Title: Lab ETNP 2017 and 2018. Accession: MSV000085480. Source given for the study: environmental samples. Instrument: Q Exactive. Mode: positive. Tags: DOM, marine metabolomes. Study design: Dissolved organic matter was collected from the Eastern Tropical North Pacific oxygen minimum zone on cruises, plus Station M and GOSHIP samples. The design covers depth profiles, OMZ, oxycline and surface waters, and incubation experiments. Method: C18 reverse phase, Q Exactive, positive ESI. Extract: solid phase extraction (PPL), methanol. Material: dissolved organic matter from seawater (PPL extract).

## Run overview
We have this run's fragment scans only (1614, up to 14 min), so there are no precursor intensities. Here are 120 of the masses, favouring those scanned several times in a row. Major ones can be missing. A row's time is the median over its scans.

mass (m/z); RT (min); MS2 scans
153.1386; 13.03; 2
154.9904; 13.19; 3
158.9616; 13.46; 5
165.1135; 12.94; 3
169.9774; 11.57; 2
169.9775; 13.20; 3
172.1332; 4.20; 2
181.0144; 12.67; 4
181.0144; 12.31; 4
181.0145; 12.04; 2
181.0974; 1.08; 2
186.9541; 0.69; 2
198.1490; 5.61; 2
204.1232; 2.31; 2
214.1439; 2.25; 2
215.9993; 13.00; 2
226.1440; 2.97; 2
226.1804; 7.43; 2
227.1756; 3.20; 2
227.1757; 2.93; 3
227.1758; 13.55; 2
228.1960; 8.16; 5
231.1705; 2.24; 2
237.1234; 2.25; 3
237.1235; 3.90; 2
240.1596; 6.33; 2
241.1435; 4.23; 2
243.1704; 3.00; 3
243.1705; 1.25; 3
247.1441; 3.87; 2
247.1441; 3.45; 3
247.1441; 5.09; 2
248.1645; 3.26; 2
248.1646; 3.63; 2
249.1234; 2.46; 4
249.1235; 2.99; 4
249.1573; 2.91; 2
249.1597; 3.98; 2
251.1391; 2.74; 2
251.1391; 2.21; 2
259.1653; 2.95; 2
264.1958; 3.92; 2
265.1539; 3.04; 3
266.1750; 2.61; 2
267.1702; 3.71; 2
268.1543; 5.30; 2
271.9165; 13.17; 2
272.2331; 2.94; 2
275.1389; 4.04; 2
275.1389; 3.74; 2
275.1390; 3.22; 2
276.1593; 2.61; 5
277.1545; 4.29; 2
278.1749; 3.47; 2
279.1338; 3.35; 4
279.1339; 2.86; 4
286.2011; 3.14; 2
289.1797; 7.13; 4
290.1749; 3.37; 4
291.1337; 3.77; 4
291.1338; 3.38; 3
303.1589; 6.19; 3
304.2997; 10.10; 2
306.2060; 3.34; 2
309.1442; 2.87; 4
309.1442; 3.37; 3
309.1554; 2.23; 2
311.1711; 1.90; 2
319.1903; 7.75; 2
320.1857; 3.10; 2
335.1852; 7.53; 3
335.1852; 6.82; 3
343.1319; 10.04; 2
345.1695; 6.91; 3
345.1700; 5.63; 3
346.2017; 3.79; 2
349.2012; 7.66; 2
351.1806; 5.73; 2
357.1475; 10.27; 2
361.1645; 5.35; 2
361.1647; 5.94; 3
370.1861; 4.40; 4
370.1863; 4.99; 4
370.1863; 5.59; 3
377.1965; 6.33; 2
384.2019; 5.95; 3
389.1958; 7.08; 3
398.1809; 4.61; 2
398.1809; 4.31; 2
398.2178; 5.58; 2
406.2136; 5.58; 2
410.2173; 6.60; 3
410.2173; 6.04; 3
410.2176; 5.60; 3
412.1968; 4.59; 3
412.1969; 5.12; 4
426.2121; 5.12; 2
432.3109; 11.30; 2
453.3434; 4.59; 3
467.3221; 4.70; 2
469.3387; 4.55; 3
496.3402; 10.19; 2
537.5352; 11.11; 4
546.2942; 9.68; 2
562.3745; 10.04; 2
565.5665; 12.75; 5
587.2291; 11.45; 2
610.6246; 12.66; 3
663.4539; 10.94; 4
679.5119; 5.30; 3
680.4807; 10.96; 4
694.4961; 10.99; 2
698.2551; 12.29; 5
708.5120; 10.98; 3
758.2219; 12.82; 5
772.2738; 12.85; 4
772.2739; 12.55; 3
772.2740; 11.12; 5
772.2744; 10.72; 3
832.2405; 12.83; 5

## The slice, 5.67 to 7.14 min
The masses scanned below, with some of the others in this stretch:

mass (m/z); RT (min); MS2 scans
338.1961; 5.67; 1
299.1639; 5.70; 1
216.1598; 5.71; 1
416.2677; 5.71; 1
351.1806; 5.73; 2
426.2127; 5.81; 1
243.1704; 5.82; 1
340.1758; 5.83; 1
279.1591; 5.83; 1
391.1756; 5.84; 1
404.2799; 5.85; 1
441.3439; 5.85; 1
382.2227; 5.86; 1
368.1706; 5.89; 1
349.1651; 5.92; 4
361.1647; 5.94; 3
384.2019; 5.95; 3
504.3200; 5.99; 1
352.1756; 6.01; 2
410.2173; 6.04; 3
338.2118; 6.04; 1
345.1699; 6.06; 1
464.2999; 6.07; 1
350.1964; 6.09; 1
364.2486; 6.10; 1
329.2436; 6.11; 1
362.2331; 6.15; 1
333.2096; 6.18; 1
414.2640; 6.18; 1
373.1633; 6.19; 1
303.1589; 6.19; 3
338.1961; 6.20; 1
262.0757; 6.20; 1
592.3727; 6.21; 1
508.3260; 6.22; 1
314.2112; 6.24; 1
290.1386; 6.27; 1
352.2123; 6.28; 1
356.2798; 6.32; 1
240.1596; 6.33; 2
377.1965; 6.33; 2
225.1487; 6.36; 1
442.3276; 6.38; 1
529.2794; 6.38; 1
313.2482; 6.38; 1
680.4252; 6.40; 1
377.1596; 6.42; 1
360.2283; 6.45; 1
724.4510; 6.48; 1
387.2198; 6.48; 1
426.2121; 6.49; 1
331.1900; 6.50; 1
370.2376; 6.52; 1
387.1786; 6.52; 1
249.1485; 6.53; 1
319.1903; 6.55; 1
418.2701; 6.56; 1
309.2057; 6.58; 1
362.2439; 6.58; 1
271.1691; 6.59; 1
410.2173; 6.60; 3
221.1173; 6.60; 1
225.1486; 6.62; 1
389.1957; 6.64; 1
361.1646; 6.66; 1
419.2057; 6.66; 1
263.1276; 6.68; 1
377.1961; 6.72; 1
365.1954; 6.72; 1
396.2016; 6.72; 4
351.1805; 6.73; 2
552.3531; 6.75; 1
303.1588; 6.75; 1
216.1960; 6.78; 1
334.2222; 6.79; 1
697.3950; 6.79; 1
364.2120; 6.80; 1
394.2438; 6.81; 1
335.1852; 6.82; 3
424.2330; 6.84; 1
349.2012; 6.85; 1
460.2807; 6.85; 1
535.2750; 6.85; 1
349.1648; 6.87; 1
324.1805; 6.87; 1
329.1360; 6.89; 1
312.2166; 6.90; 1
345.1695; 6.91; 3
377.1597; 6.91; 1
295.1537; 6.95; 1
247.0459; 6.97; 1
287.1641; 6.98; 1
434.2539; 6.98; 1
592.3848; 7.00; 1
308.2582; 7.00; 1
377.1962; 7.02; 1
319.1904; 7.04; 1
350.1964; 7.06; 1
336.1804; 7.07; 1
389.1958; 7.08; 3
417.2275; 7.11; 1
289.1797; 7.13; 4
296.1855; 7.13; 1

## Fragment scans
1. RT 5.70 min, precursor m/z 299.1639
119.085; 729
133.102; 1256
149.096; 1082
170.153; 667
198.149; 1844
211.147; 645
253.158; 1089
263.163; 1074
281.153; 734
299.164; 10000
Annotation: Ion formula C19H23O3+; adduct and structure open.
Peak assignments:
299.164 = C19H23O3+ (precursor)
281.153 = C19H21O2+ loss of H2O
253.158 = C18H21O+ loss of CH2O2
149.096 = C10H13O+
133.102 = C10H13+
119.085 = C9H11+

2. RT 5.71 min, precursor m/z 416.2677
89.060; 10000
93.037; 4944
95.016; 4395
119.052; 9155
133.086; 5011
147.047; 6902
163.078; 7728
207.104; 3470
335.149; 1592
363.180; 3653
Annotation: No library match. No formula scored well. Fragments with one fitting formula: 133.086 C6H13O3+, 89.060 C4H9O2+. Possible markers: 133.086 (polyethylene glycol unit), 89.060 (polyethylene glycol unit).

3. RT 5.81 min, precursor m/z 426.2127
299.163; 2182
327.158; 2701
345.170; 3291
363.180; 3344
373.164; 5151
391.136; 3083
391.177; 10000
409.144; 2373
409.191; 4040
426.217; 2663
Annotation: Likely formula C21H28O8 ([M+NH4]+, ion C21H32NO8+).
Peak assignments:
373.164 = C21H25O6+ loss of 2 H2O + NH3
363.180 = C20H27O6+ loss of CH5NO2
345.170 = C20H25O5+
327.158 = C20H23O4+
299.163 = C19H23O3+

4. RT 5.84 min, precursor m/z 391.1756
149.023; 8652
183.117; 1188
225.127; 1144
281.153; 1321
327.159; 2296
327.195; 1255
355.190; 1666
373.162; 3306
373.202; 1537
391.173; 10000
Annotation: Appears at about the same time as scan 3, and the two masses fit one molecule, C21H28O8, as [M+NH4]+ there and [M+H-H2O]+ here. That would make the ion C21H27O7+.
Peak assignments:
391.173 = C21H27O7+ (precursor)
327.159 = C20H23O4+ loss of CH2O2 + H2O
281.153 = C19H21O2+
225.127 = C16H17O+
183.117 = C14H15+
149.023 = C8H5O3+

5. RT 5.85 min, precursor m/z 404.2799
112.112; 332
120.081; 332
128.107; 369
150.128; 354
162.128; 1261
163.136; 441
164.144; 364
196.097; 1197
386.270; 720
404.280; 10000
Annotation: Best ion formula, uncertain: C24H38NO4+.
Peak assignments:
404.280 = C24H38NO4+ (precursor)
386.270 = C24H36NO3+ loss of H2O
196.097 = C10H14NO3+
164.144 = C11H18N+
163.136 = C11H17N+•
162.128 = C11H16N+
150.128 = C10H16N+
128.107 = C7H14NO+
120.081 = C8H10N+
112.112 = C7H14N+

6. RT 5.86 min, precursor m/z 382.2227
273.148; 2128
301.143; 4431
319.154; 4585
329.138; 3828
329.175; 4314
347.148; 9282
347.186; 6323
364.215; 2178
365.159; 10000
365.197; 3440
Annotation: Likely formula C20H28O6 ([M+NH4]+, ion C20H32NO6+).
Peak assignments:
365.197 = C20H29O6+ loss of NH3
347.186 = C20H27O5+ loss of H2O + NH3
329.175 = C20H25O4+ loss of 2 H2O + NH3
319.154 = C18H23O5+
301.143 = C18H21O4+
273.148 = C17H21O3+

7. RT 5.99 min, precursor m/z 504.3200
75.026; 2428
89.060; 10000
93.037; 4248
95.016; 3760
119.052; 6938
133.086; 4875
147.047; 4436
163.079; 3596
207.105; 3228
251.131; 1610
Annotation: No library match. No formula scored well. Fragments with one fitting formula: 133.086 C6H13O3+, 89.060 C4H9O2+. Possible markers: 133.086 (polyethylene glycol unit), 89.060 (polyethylene glycol unit).

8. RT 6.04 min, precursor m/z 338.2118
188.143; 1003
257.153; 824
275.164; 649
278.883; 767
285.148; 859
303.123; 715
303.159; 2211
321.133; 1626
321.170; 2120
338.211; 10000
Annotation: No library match. No formula scored well.

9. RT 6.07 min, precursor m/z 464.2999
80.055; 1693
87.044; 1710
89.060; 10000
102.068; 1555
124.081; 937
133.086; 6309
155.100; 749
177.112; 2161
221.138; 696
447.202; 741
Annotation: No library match. Candidate ion formulas, none certain: C26H42NO6+ 0.17. Fragments with one fitting formula: 133.086 C6H13O3+, 89.060 C4H9O2+, 87.044 C4H7O2+. Possible markers: 133.086 (polyethylene glycol unit), 89.060 (polyethylene glycol unit).

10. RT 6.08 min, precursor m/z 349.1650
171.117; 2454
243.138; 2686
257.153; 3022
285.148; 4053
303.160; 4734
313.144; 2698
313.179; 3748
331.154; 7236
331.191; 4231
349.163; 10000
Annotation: Likely formula C19H24O6 ([M+H]+, ion C19H25O6+).
Peak assignments:
349.163 = C19H25O6+ (precursor)
331.154 = C19H23O5+ loss of H2O
313.144 = C19H21O4+ loss of 2 H2O
303.160 = C18H23O4+ loss of CH2O2
285.148 = C18H21O3+ loss of CH2O2 + H2O
257.153 = C17H21O2+ loss of C2H4O4
243.138 = C16H19O2+
171.117 = C13H15+

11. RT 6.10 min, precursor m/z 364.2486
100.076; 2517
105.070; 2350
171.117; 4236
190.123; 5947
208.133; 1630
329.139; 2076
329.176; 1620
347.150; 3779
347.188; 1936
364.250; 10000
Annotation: Best ion formula, uncertain: C21H34NO4+.
Peak assignments:
364.250 = C21H34NO4+ (precursor)
208.133 = C12H18NO2+
190.123 = C12H16NO+
171.117 = C13H15+
105.070 = C8H9+
100.076 = C5H10NO+

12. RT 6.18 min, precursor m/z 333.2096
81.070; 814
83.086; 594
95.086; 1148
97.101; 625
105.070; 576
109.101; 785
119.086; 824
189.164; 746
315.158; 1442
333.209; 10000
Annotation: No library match. No formula scored well. Fragments with one fitting formula: 119.086 C9H11+, 109.101 C8H13+, 105.070 C8H9+, 97.101 C7H13+, 95.086 C7H11+, 83.086 C6H11+, 81.070 C6H9+.

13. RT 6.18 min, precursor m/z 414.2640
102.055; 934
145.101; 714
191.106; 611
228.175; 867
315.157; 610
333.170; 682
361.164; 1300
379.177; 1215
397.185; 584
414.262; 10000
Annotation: Best ion formula, uncertain: C25H36NO4+.
Peak assignments:
414.262 = C25H36NO4+ (precursor)
228.175 = C16H22N+
191.106 = C12H15O2+
145.101 = C11H13+
102.055 = C4H8NO2+

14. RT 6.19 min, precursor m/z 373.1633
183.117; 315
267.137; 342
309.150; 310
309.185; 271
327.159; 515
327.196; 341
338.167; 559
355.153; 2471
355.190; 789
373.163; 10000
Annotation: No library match. No formula scored well. Precursor loses H2O to 355.153, CH2O2 to 327.159.

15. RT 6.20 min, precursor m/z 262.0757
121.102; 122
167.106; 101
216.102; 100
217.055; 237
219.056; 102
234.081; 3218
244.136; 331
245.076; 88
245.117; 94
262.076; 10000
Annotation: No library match. Candidate ion formulas, none certain: C12H18Cl2NO+ 0.37. Precursor loses CO to 234.081.

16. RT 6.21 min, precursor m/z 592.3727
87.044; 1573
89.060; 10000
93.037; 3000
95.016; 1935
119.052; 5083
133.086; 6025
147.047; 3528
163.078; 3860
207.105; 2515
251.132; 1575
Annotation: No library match. No formula scored well. Fragments with one fitting formula: 133.086 C6H13O3+, 89.060 C4H9O2+, 87.044 C4H7O2+. Possible markers: 133.086 (polyethylene glycol unit), 89.060 (polyethylene glycol unit).

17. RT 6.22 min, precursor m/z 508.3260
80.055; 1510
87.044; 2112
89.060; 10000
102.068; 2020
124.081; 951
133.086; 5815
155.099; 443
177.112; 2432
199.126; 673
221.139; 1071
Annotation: Best ion formula, uncertain: C28H46NO7+. A better scan would help confirm this.
Peak assignments:
87.044 = C4H7O2+

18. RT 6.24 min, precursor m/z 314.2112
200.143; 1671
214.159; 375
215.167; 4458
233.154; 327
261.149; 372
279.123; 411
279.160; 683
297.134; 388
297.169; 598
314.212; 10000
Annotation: Likely formula C20H27NO2 ([M+H]+, ion C20H28NO2+).
Peak assignments:
314.212 = C20H28NO2+ (precursor)
233.154 = C15H21O2+ loss of C5H7N
215.167 = C15H21N+•
214.159 = C15H20N+
200.143 = C14H18N+

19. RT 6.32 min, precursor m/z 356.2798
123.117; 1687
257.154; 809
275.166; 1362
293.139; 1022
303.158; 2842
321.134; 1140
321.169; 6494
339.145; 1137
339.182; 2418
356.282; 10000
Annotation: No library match. No formula scored well. Fragments with one fitting formula: 123.117 C9H15+.

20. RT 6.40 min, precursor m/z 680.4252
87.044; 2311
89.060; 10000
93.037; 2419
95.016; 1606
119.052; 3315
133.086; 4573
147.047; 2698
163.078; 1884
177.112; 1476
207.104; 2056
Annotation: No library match. No formula scored well. Fragments with one fitting formula: 133.086 C6H13O3+, 89.060 C4H9O2+, 87.044 C4H7O2+. Possible markers: 133.086 (polyethylene glycol unit), 89.060 (polyethylene glycol unit).

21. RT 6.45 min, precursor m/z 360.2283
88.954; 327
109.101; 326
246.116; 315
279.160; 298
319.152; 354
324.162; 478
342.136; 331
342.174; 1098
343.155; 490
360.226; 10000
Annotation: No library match. No formula scored well. Fragments with one fitting formula: 109.101 C8H13+.

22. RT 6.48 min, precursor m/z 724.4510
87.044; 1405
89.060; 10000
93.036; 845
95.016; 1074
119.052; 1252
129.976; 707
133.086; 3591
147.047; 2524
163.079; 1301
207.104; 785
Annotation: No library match. No formula scored well. Fragments with one fitting formula: 133.086 C6H13O3+, 89.060 C4H9O2+, 87.044 C4H7O2+. Possible markers: 133.086 (polyethylene glycol unit), 89.060 (polyethylene glycol unit).

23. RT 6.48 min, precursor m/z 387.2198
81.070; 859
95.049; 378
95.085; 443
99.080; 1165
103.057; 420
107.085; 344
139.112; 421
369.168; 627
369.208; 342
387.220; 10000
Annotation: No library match. No formula scored well. Precursor loses H2O to 369.208. Fragments with one fitting formula: 139.112 C9H15O+, 107.085 C8H11+, 99.080 C6H11O+, 95.085 C7H11+, 95.049 C6H7O+, 81.070 C6H9+.

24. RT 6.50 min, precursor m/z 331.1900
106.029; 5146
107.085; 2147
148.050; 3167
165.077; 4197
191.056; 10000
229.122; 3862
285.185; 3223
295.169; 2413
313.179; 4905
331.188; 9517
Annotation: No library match. No formula scored well. Precursor loses H2O to 313.179, 2 H2O to 295.169, CH2O2 to 285.185. Fragments with one fitting formula: 107.085 C8H11+.

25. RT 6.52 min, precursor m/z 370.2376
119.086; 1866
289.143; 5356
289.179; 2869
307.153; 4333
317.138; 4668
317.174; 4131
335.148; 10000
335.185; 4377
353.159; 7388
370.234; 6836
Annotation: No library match. No formula scored well. Fragments with one fitting formula: 119.086 C9H11+.

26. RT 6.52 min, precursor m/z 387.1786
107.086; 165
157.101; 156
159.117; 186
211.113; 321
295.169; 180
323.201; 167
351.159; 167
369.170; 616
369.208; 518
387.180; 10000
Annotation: Best ion formula, uncertain: C20H28NaO6+.
Peak assignments:
387.180 = C20H28NaO6+ (precursor)
295.169 = C20H23O2+
211.113 = C15H15O+
159.117 = C12H15+
157.101 = C12H13+
107.086 = C8H11+

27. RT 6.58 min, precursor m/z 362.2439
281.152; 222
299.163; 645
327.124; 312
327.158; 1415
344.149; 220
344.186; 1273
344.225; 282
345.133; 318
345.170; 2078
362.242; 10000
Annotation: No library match. No formula scored well.

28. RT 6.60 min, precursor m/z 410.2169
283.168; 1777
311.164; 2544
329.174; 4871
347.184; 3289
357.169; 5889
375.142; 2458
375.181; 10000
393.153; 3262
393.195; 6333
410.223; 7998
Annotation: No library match. No formula scored well.

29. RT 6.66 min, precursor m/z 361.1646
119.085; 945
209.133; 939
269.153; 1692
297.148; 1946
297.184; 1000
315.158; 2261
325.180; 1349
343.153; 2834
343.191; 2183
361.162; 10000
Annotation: Best ion formula, uncertain: C20H25O6+.
Peak assignments:
361.162 = C20H25O6+ (precursor)
343.153 = C20H23O5+ loss of H2O
315.158 = C19H23O4+ loss of CH2O2
297.148 = C19H21O3+ loss of CH2O2 + H2O
269.153 = C18H21O2+ loss of C2H4O4
209.133 = C16H17+
119.085 = C9H11+

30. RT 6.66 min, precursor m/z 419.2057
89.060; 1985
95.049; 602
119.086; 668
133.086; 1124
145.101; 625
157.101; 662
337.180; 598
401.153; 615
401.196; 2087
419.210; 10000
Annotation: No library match. Candidate ion formulas, none certain: C23H31O7+ 0.86. Assuming C23H31O7+: fragment formulas: 401.196 C23H29O6+, 337.180 C22H25O3+, 157.101 C12H13+, 145.101 C11H13+, 133.086 C6H13O3+, 119.086 C9H11+, 95.049 C6H7O+, 89.060 C4H9O2+.

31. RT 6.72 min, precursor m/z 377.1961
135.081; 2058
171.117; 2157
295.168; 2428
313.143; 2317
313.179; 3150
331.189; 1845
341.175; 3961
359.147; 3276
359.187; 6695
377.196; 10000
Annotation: Likely formula C21H28O6 ([M+H]+, ion C21H29O6+).
Peak assignments:
377.196 = C21H29O6+ (precursor)
359.187 = C21H27O5+ loss of H2O
341.175 = C21H25O4+ loss of 2 H2O
331.189 = C20H27O4+ loss of CH2O2
313.179 = C20H25O3+ loss of CH2O2 + H2O
313.143 = C19H21O4+
171.117 = C13H15+
135.081 = C9H11O+

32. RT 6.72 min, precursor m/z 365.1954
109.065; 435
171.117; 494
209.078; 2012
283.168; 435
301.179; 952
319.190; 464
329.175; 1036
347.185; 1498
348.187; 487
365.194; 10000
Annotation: Likely formula C20H28O6 ([M+H]+, ion C20H29O6+).
Peak assignments:
365.194 = C20H29O6+ (precursor)
347.185 = C20H27O5+ loss of H2O
329.175 = C20H25O4+ loss of 2 H2O
319.190 = C19H27O4+ loss of CH2O2
301.179 = C19H25O3+ loss of CH2O2 + H2O
283.168 = C19H23O2+
171.117 = C13H15+
109.065 = C7H9O+
Possible structures for C20H28O6 [M+H]+ (probability):
Amarolide, CC1CC(O)C(=O)C2(C)C1CC1OC(=O)CC3C(C)C(=O)C(O)C2C13C 0.15
Hawaiinolide E, C=CC1(O)C(O)CC2C(CC(=O)C3(O)C2(C)CCC2OC(=O)C23C)C1C 0.04
CC12CCCC34COC(C)(CC(OC1=O)C23)C41CCC2(COC(O)C2)O1 0.04
CC1CC2OC(=O)C3(C)C(=O)CCC(C)(C23)C12CCC1(COC(O)C1)O2 0.03
something else 0.74

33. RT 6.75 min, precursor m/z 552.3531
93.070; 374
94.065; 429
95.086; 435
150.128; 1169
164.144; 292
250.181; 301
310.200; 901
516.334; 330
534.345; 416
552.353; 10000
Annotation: Likely formula C30H49NO8 ([M+H]+, ion C30H50NO8+). A better scan would help confirm this.
Peak assignments:
552.353 = C30H50NO8+ (precursor)
310.200 = C17H28NO4+
250.181 = C15H24NO2+
164.144 = C11H18N+
150.128 = C10H16N+
95.086 = C7H11+
94.065 = C6H8N+
93.070 = C7H9+

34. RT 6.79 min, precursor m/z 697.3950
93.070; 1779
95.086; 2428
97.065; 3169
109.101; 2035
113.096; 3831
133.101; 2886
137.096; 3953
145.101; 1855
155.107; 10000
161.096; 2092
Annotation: Best ion formula, uncertain: C40H57O10+.
Peak assignments:
161.096 = C11H13O+
155.107 = C9H15O2+
145.101 = C11H13+
137.096 = C9H13O+
133.101 = C10H13+
113.096 = C7H13O+
109.101 = C8H13+
97.065 = C6H9O+
95.086 = C7H11+
93.070 = C7H9+

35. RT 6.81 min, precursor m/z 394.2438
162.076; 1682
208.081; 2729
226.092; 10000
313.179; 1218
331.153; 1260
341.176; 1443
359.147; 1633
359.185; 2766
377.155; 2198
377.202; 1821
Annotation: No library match. Candidate ion formulas, none certain: C18H36NO8+ 0.69. Assuming C18H36NO8+: fragment formulas: 226.092 C7H16NO7+, 208.081 C7H14NO6+, 162.076 C6H12NO4+.

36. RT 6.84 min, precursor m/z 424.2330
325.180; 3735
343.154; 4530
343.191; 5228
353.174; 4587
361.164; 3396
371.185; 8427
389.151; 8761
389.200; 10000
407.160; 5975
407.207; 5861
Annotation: Likely formula C22H30O7 ([M+NH4]+, ion C22H34NO7+).
Peak assignments:
407.207 = C22H31O7+ loss of NH3
371.185 = C22H27O5+ loss of 2 H2O + NH3
361.164 = C20H25O6+
353.174 = C22H25O4+
343.191 = C21H27O4+
343.154 = C20H23O5+
325.180 = C21H25O3+

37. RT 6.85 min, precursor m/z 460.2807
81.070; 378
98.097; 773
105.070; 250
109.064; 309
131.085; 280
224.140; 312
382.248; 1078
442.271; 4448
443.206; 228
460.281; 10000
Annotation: Likely formula C25H37N3O5 ([M+H]+, ion C25H38N3O5+).
Peak assignments:
460.281 = C25H38N3O5+ (precursor)
442.271 = C25H36N3O4+ loss of H2O
382.248 = C23H32N3O2+ loss of C2H6O3
224.140 = C11H18N3O2+
131.085 = C10H11+
109.064 = C7H9O+
105.070 = C8H9+
98.097 = C6H12N+
81.070 = C6H9+

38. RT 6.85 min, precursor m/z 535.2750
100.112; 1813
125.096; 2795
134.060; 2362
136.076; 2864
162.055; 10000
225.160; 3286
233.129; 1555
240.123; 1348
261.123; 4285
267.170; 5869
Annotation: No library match. No formula scored well. Fragments with one fitting formula: 136.076 C8H10NO+, 125.096 C8H13O+, 100.112 C6H14N+. Possible markers: 136.076 (tyrosine immonium).

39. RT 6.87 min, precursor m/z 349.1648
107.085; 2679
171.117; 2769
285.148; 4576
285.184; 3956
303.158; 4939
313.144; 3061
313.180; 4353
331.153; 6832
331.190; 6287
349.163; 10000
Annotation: Likely formula C19H24O6 ([M+H]+, ion C19H25O6+).
Peak assignments:
349.163 = C19H25O6+ (precursor)
331.153 = C19H23O5+ loss of H2O
313.144 = C19H21O4+ loss of 2 H2O
303.158 = C18H23O4+ loss of CH2O2
285.148 = C18H21O3+ loss of CH2O2 + H2O
171.117 = C13H15+
107.085 = C8H11+

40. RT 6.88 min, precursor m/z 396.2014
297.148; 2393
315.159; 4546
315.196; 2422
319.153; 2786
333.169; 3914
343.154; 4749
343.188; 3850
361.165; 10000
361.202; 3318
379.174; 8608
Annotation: Likely formula C20H26O7 ([M+NH4]+, ion C20H30NO7+).
Peak assignments:
379.174 = C20H27O7+ loss of NH3
361.165 = C20H25O6+ loss of H2O + NH3
343.154 = C20H23O5+ loss of 2 H2O + NH3
333.169 = C19H25O5+ loss of CH5NO2
319.153 = C18H23O5+ loss of C2H7NO2
315.159 = C19H23O4+
297.148 = C19H21O3+

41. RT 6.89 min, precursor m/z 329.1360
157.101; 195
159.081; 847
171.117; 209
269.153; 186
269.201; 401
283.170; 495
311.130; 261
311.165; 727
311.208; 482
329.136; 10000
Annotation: Best ion formula, uncertain: C17H22NaO5+.
Peak assignments:
329.136 = C17H22NaO5+ (precursor)
171.117 = C13H15+
159.081 = C11H11O+
157.101 = C12H13+

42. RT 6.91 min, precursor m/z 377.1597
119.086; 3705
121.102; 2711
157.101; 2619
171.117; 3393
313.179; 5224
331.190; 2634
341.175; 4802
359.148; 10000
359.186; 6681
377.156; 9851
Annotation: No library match. No formula scored well. Fragments with one fitting formula: 171.117 C13H15+, 157.101 C12H13+, 121.102 C9H13+, 119.086 C9H11+.

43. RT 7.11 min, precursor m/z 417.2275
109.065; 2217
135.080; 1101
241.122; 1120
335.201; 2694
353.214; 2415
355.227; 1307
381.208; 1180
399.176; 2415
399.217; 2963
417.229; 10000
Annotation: Likely formula C24H32O6 ([M+H]+, ion C24H33O6+).
Peak assignments:
417.229 = C24H33O6+ (precursor)
399.217 = C24H31O5+ loss of H2O
355.227 = C23H31O3+ loss of CH2O3
335.201 = C23H27O2+
241.122 = C16H17O2+
135.080 = C9H11O+
109.065 = C7H9O+
Possible structures for C24H32O6 [M+H]+ (probability):
Hellebrigenin, CC12CCC3C(CCC4(O)CC(O)CCC34C=O)C1(O)CCC2c1ccc(=O)oc1 0.39
Asperterpene F, C=C1CC2C3(C)CCC(=O)C(C)(C)C3C(=O)C(O)C2(C)C2C(=O)OC(C)C(=O)C12C 0.17
Atranone C, CC1=CCC2=C(C(C)C)CC(=O)OC2(C)CCC(C)=C2OC(=O)C3C2C1OC3(C)O 0.05
something else 0.39

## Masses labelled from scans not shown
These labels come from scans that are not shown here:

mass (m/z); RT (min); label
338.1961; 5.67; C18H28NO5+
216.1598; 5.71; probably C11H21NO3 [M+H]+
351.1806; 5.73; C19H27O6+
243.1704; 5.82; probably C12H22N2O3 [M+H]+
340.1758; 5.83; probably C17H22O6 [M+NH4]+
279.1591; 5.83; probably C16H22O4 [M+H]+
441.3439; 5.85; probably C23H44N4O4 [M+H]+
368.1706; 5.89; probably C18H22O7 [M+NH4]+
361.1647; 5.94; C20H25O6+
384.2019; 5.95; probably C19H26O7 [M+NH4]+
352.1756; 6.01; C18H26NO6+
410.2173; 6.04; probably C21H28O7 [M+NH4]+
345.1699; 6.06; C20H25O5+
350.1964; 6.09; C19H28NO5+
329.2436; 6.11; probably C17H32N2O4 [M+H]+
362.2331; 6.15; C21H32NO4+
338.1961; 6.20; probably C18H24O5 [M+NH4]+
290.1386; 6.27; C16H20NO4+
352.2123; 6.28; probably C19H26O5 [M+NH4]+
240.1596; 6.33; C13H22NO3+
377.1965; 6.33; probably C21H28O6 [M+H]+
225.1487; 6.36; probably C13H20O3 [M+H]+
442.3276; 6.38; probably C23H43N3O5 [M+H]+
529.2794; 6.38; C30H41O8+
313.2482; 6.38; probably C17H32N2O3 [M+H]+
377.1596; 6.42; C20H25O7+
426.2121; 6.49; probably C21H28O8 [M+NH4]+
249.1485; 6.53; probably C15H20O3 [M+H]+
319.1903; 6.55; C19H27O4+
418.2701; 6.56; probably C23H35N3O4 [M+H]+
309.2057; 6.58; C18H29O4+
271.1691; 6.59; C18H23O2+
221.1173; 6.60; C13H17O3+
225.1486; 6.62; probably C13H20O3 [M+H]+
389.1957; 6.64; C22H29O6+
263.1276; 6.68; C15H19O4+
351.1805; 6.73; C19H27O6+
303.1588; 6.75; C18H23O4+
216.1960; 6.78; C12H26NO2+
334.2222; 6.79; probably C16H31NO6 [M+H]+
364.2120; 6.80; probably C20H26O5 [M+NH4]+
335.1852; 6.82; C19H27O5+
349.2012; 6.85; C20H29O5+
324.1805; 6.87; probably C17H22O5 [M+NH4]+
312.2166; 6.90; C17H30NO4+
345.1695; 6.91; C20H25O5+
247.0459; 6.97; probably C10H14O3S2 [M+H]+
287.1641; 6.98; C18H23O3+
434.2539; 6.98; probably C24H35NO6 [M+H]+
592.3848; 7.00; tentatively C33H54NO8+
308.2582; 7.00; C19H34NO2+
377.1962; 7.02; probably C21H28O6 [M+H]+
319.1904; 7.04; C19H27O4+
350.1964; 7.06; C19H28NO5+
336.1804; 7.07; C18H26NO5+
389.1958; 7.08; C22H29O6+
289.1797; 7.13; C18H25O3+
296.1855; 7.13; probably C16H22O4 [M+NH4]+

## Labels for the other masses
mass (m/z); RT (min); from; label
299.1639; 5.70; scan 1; C19H23O3+
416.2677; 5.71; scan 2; not assigned
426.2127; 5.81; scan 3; probably C21H28O8 [M+NH4]+
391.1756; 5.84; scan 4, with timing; probably [M+H-H2O]+ of the molecule that gives 426.2127 (C21H28O8)
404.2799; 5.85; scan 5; tentatively C24H38NO4+
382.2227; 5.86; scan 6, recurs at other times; probably C20H28O6 [M+NH4]+ (perhaps background, or a peak's tail)
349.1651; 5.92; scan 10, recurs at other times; probably C19H24O6 [M+H]+ (perhaps background, or a peak's tail)
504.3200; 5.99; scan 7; not assigned
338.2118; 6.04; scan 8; not assigned
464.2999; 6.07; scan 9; not assigned
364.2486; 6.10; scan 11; tentatively C21H34NO4+
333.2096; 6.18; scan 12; not assigned
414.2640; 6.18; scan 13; tentatively C25H36NO4+
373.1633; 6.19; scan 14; not assigned
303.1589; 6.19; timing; probably [M+H-H2O]+ of the molecule that gives 338.1961 (C18H24O5)
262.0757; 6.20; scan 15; not assigned
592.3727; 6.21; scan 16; not assigned
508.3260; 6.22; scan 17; tentatively C28H46NO7+
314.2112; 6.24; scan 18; probably C20H27NO2 [M+H]+
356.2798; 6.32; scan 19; not assigned
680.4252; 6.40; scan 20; not assigned
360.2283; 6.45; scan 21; not assigned
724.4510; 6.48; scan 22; not assigned
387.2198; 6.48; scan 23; not assigned
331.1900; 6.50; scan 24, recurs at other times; not assigned (perhaps background, or a peak's tail)
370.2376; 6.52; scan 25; not assigned
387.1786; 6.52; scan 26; tentatively C20H28NaO6+
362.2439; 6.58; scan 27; not assigned
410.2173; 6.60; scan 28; not assigned
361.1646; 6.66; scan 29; tentatively C20H25O6+
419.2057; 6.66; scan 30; not assigned
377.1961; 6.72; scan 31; probably C21H28O6 [M+H]+
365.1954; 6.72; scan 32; probably C20H28O6 [M+H]+
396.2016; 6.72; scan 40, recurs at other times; probably C20H26O7 [M+NH4]+ (perhaps background, or a peak's tail)
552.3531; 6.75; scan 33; probably C30H49NO8 [M+H]+
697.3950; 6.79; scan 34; tentatively C40H57O10+
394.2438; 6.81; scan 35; not assigned
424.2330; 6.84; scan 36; probably C22H30O7 [M+NH4]+
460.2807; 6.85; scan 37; probably C25H37N3O5 [M+H]+
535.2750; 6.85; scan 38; not assigned
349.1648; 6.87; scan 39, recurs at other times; probably C19H24O6 [M+H]+ (perhaps background, or a peak's tail)
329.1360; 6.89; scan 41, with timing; probably [M+Na]+ of the molecule that gives 324.1805 (C17H22O5)
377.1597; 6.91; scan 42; not assigned
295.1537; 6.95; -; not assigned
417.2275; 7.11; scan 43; probably C24H32O6 [M+H]+

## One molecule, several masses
- At 5.81 min, 2 masses probably come from one molecule, C21H28O8: 426.2127 [M+NH4]+ and 391.1756 [M+H-H2O]+.
- At 6.20 min, 2 masses probably come from one molecule, C18H24O5: 338.1961 [M+NH4]+ and 303.1589 [M+H-H2O]+.
- At 6.87 min, 2 masses probably come from one molecule, C17H22O5: 324.1805 [M+NH4]+ and 329.1360 [M+Na]+.